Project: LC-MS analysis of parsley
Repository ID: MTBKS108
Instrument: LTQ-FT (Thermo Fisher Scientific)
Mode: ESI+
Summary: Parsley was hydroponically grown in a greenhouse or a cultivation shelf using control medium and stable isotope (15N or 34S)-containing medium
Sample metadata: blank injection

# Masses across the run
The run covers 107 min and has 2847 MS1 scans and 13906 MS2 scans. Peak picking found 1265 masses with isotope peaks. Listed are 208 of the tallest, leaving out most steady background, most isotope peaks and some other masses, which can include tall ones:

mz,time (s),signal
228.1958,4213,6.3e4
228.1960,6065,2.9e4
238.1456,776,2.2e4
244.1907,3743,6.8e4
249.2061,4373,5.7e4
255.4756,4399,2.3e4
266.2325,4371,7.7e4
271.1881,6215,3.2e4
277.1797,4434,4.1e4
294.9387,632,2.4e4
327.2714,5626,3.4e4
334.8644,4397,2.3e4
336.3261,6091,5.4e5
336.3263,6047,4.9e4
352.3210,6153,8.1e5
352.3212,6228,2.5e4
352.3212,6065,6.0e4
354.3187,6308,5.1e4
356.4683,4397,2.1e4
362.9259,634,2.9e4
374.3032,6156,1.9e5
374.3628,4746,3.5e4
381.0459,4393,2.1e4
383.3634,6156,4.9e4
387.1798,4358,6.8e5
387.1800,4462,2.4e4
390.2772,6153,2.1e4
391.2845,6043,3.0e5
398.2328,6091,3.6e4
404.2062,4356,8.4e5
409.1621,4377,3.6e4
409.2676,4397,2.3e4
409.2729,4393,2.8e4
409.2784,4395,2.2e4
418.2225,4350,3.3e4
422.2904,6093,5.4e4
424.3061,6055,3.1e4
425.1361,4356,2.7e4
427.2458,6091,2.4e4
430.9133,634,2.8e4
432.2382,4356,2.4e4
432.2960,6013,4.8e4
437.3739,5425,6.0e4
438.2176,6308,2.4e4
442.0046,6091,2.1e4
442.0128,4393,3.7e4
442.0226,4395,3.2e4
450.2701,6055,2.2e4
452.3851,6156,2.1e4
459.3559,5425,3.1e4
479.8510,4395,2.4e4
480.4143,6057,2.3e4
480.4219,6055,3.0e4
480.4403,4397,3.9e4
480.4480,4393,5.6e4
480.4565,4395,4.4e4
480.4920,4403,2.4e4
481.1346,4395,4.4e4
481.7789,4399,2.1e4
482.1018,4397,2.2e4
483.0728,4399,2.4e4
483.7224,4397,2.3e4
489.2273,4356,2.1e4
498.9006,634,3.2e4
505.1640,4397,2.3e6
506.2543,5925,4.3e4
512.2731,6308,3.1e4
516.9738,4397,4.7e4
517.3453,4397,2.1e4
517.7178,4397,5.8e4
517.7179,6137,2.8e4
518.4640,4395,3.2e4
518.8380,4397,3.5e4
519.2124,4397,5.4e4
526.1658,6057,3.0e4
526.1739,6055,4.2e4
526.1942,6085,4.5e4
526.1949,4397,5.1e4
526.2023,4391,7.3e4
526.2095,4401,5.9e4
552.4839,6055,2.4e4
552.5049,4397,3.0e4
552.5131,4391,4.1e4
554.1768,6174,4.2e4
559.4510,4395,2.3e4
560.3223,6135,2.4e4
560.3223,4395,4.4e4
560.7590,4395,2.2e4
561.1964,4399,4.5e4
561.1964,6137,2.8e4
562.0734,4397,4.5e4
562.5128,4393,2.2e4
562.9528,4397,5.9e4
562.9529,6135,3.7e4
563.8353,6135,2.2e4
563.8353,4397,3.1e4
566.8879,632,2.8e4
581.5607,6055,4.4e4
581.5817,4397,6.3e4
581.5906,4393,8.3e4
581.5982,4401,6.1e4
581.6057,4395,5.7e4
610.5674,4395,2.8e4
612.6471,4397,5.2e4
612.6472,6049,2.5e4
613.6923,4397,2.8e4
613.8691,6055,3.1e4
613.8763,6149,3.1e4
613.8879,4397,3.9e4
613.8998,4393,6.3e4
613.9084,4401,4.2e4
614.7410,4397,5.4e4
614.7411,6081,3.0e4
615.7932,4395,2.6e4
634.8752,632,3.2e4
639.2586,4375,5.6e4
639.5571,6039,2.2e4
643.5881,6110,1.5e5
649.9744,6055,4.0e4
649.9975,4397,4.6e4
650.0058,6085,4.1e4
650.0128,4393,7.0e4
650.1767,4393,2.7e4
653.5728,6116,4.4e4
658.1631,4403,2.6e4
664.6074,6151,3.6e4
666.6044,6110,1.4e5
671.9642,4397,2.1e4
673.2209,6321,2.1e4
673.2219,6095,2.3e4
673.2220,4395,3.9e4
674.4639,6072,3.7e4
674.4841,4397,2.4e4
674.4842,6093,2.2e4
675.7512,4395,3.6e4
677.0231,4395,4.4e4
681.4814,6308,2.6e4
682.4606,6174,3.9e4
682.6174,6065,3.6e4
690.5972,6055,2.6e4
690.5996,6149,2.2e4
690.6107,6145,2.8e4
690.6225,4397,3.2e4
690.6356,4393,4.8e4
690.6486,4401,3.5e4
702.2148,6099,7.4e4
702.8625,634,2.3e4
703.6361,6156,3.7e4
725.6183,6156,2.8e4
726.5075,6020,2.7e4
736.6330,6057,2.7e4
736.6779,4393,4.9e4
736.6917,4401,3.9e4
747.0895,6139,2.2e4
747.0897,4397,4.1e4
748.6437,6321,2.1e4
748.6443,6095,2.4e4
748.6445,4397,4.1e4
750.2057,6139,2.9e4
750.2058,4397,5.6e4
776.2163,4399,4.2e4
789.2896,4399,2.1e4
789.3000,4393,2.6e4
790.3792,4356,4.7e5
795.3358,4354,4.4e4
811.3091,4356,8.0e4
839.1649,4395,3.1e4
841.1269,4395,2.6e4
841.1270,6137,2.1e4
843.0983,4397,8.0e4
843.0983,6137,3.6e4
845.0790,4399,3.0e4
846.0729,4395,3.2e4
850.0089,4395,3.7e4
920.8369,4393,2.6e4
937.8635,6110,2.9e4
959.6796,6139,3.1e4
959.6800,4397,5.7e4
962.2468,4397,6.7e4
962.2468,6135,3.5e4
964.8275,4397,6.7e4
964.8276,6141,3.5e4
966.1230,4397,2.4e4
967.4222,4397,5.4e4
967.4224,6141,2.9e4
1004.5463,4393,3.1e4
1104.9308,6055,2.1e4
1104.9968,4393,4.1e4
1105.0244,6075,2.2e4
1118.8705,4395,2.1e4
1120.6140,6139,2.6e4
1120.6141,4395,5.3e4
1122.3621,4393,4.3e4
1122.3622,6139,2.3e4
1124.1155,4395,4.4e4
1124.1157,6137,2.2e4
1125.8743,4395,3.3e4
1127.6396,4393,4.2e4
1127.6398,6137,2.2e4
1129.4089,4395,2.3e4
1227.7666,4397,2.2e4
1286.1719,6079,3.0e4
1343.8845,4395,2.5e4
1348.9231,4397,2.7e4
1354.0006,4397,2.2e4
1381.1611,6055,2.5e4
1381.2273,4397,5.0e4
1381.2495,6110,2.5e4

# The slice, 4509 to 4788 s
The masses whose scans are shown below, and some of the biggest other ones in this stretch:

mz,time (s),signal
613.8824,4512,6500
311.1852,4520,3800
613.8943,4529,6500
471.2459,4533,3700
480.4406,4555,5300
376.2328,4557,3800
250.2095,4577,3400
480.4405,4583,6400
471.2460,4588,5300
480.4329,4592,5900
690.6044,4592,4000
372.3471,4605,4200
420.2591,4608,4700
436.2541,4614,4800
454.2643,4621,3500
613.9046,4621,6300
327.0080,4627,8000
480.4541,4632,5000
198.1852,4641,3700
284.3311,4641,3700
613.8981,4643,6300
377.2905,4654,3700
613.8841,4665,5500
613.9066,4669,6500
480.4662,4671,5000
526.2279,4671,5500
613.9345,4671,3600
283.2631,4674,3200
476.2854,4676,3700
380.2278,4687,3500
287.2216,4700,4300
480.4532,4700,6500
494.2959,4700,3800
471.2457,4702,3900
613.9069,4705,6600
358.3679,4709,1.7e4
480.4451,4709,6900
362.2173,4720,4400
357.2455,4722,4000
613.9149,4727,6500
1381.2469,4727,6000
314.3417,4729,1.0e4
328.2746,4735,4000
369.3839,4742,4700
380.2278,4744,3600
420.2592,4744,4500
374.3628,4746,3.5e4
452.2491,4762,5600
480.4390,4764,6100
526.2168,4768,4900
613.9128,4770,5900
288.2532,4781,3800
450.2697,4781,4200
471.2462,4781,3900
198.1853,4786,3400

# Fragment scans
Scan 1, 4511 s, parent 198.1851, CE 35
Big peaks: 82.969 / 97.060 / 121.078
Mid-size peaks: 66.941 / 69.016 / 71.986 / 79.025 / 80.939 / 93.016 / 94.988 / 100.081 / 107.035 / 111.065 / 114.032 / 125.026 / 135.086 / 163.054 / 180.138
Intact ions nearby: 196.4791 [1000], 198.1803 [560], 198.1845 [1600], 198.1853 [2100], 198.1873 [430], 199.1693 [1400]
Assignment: Best ion formula, uncertain: C12H24NO+. Much of the strong signal is not assigned to this ion. The spectrum may be mixed.

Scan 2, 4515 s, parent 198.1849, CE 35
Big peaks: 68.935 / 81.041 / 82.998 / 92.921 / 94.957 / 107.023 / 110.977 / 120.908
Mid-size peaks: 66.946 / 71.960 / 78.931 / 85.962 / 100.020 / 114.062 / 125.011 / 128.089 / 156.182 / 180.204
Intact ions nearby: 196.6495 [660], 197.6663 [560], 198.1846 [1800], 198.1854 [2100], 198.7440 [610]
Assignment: Best ion formula, uncertain: C12H24NO+. Much of the strong signal is not assigned to this ion. The spectrum may be mixed.

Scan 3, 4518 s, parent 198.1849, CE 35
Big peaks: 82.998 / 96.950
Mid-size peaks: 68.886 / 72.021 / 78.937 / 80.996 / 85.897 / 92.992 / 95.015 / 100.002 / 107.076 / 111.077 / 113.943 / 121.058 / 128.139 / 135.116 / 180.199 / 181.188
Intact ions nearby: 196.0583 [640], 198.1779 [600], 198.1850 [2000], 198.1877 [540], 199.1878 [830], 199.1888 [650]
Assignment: No annotation.

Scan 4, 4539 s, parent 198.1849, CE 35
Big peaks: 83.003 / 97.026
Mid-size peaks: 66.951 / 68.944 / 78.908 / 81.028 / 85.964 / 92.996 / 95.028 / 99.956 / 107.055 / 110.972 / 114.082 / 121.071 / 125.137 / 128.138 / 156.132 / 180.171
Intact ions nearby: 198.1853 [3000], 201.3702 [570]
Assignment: Best ion formula, uncertain: C12H24NO+. Much of the strong signal is not assigned to this ion.

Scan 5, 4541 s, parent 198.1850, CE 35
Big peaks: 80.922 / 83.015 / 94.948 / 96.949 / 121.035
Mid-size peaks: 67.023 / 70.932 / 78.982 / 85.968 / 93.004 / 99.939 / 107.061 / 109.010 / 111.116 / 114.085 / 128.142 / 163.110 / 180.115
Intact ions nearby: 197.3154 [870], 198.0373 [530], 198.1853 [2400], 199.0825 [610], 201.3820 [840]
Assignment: Best ion formula, uncertain: C12H24NO+. Much of the strong signal is not assigned to this ion.

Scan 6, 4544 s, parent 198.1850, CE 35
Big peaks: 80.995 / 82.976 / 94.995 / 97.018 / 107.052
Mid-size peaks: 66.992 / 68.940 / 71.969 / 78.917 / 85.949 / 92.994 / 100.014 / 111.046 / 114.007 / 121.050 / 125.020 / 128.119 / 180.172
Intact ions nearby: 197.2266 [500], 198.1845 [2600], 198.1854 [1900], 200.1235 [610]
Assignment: Best ion formula, uncertain: C12H24NO+. Much of the strong signal is not assigned to this ion.

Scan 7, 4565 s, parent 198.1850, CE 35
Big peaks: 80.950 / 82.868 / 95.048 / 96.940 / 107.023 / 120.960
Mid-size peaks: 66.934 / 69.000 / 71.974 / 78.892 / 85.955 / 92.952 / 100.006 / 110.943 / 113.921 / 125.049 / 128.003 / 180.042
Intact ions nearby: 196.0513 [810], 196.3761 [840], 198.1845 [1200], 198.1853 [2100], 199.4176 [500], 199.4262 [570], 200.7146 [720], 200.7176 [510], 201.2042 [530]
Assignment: Best ion formula, uncertain: C12H24NO+. Much of the strong signal is not assigned to this ion.

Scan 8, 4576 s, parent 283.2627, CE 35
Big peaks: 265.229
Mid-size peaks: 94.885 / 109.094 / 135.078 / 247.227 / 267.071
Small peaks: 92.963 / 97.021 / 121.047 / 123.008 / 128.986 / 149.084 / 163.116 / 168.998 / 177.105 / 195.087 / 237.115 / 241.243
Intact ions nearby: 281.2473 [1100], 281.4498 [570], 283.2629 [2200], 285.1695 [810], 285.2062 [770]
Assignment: Best ion formula, uncertain: C18H35O2+. Much of the strong signal is not assigned to this ion.

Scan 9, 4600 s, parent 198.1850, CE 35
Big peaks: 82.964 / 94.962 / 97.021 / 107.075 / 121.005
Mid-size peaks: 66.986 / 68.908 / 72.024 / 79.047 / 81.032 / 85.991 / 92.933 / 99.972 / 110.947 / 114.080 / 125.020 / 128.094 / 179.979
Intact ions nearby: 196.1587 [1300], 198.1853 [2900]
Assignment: Best ion formula, uncertain: C12H24NO+. Much of the strong signal is not assigned to this ion.

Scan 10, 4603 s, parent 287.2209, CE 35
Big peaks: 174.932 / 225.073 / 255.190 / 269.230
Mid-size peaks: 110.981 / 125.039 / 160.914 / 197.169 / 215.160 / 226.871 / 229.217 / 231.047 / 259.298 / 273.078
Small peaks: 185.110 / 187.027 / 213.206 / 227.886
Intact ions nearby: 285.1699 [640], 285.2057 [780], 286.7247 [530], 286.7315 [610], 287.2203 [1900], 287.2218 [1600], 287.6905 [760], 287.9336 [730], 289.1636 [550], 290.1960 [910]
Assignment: Best ion formula, uncertain: C16H31O4+. This scan alone may not settle the call. Much of the strong signal is not assigned to this ion. The spectrum may be mixed.

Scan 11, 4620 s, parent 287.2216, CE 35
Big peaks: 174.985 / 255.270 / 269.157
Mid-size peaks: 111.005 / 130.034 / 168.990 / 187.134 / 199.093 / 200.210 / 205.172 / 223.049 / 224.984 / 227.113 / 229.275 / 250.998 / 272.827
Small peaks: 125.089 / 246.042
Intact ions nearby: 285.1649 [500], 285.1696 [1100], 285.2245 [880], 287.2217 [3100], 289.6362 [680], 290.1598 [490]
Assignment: Best ion formula, uncertain: C16H31O4+. Much of the strong signal is not assigned to this ion.

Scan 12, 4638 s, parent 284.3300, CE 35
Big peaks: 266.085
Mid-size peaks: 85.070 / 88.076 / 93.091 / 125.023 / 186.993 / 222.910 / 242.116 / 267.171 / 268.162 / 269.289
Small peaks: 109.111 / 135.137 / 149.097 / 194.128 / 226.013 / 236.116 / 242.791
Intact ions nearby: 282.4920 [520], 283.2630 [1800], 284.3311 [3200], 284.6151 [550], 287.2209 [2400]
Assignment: No confident match or formula.

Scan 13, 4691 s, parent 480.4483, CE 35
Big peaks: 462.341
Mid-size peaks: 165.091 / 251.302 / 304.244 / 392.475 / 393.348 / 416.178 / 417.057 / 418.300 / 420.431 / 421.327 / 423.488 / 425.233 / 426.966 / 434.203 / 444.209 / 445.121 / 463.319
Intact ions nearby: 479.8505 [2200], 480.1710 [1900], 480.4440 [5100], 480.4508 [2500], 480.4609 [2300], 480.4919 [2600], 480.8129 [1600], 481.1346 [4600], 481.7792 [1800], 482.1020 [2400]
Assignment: Unassigned. The spectrum may be mixed.

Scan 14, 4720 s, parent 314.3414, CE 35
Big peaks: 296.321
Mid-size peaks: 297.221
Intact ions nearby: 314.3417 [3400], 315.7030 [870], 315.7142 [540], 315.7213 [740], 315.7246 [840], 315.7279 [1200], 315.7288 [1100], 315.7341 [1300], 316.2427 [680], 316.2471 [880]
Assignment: Best ion formula, uncertain: C20H44NO+. This scan alone may not settle the call. Much of the strong signal is not assigned to this ion.

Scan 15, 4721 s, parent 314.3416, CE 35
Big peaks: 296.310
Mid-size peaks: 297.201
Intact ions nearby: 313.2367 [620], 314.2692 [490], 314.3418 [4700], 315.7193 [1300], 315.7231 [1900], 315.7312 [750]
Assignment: Best ion formula, uncertain: C20H44NO+.

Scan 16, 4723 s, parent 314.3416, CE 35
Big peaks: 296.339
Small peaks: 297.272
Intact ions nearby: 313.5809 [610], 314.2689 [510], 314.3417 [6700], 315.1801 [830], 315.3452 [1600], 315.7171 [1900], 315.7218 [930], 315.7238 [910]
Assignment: Best ion formula, uncertain: C20H44NO+. This scan alone may not settle the call. Much of the strong signal is not assigned to this ion.

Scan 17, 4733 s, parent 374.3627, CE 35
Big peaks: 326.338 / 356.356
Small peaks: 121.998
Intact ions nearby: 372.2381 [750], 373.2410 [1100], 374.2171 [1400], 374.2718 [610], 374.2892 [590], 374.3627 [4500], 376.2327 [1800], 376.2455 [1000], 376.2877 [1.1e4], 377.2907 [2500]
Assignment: Best ion formula, uncertain: C22H48NO3+. This scan alone may not settle the call. Much of the strong signal is not assigned to this ion.

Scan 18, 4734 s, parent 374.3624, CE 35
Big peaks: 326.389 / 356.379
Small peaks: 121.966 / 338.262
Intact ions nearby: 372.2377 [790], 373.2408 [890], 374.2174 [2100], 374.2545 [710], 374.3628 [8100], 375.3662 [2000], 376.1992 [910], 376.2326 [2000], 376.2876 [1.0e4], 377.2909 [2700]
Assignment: Best ion formula, uncertain: C22H48NO3+. This scan alone may not settle the call. Much of the strong signal is not assigned to this ion.

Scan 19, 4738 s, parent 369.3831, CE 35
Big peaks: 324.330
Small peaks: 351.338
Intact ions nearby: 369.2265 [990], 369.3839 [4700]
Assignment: Best ion formula, uncertain: C23H49N2O+. Much of the strong signal is not assigned to this ion.

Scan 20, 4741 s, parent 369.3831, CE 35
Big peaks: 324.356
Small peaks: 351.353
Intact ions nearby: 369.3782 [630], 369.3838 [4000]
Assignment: Best ion formula, uncertain: C23H49N2O+. Much of the strong signal is not assigned to this ion.

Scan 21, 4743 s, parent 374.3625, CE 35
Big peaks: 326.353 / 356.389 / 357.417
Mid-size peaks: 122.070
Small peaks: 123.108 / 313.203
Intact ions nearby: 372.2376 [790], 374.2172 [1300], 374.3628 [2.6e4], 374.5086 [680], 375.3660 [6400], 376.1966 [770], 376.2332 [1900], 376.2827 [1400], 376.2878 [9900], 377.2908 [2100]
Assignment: Best ion formula, uncertain: C22H48NO3+. This scan alone may not settle the call. Much of the strong signal is not assigned to this ion.

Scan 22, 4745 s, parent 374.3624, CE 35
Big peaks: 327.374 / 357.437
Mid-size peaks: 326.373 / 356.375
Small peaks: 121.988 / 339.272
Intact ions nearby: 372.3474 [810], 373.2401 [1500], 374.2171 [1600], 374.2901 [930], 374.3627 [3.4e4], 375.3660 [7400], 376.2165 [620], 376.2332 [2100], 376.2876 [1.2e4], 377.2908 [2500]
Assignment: Best ion formula, uncertain: C22H48NO3+. This scan alone may not settle the call. Much of the strong signal is not assigned to this ion.

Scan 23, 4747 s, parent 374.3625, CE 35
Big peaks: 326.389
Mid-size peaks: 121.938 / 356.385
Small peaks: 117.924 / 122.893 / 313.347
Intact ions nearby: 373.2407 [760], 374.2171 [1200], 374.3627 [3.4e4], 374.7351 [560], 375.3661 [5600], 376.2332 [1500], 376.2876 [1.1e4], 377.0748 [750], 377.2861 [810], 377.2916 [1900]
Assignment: Best ion formula, uncertain: C22H48NO3+. This scan alone may not settle the call. Much of the strong signal is not assigned to this ion.

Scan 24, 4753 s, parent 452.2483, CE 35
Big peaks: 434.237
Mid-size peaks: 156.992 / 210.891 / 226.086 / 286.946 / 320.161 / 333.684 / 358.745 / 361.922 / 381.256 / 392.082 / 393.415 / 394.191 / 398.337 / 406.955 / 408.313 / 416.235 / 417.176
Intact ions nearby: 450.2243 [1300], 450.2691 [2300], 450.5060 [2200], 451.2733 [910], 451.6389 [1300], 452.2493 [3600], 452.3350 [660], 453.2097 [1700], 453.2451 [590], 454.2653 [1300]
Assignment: Neutral losses: H2O to 434.237.

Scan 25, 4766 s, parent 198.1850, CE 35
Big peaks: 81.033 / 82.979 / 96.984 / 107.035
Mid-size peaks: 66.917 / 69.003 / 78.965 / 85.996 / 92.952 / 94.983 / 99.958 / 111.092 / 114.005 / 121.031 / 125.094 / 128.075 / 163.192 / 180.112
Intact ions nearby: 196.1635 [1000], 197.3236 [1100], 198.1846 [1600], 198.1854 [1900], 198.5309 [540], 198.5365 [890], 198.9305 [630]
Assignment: Best ion formula, uncertain: C12H24NO+. Much of the strong signal is not assigned to this ion. The spectrum may be mixed.

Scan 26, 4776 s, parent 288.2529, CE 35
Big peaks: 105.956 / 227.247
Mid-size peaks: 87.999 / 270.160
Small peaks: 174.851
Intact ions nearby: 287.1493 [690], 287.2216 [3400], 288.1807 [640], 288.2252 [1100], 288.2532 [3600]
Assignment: Best ion formula, uncertain: C16H34NO3+. Much of the strong signal is not assigned to this ion.

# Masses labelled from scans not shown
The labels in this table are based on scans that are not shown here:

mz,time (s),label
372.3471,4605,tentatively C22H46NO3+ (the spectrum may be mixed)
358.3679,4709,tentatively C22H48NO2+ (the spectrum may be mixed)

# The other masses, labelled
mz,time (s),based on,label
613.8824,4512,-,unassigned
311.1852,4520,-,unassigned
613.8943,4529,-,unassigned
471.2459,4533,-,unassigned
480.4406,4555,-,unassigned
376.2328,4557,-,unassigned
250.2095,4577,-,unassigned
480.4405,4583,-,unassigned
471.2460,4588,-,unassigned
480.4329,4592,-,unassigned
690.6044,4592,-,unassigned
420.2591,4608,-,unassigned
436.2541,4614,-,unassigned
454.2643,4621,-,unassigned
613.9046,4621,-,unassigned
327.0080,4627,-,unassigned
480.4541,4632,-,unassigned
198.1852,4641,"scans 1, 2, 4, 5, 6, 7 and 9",tentatively C12H24NO+ (the spectrum may be mixed)
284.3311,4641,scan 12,unassigned
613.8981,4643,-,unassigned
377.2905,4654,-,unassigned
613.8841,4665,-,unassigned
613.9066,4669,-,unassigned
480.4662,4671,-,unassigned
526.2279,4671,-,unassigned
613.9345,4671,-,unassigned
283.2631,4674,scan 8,tentatively C18H35O2+ (the spectrum may be mixed)
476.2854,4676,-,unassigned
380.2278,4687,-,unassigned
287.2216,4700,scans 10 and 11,tentatively C16H31O4+ (the spectrum may be mixed)
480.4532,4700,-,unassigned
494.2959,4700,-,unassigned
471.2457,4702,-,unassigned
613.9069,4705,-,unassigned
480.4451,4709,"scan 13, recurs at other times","unassigned (perhaps background, or a peak's tail)"
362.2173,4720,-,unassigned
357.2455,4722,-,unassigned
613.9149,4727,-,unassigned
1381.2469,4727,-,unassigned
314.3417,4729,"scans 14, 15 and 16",tentatively C20H44NO+ (the spectrum may be mixed)
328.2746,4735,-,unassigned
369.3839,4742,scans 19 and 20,tentatively C23H49N2O+ (the spectrum may be mixed)
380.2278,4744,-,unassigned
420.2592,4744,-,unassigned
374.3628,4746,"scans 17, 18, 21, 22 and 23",tentatively C22H48NO3+ (the spectrum may be mixed)
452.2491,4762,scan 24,unassigned
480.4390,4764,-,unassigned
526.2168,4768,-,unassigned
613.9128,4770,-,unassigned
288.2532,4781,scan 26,tentatively C16H34NO3+ (the spectrum may be mixed)
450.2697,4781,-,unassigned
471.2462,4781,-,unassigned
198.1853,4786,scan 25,tentatively C12H24NO+ (the spectrum may be mixed)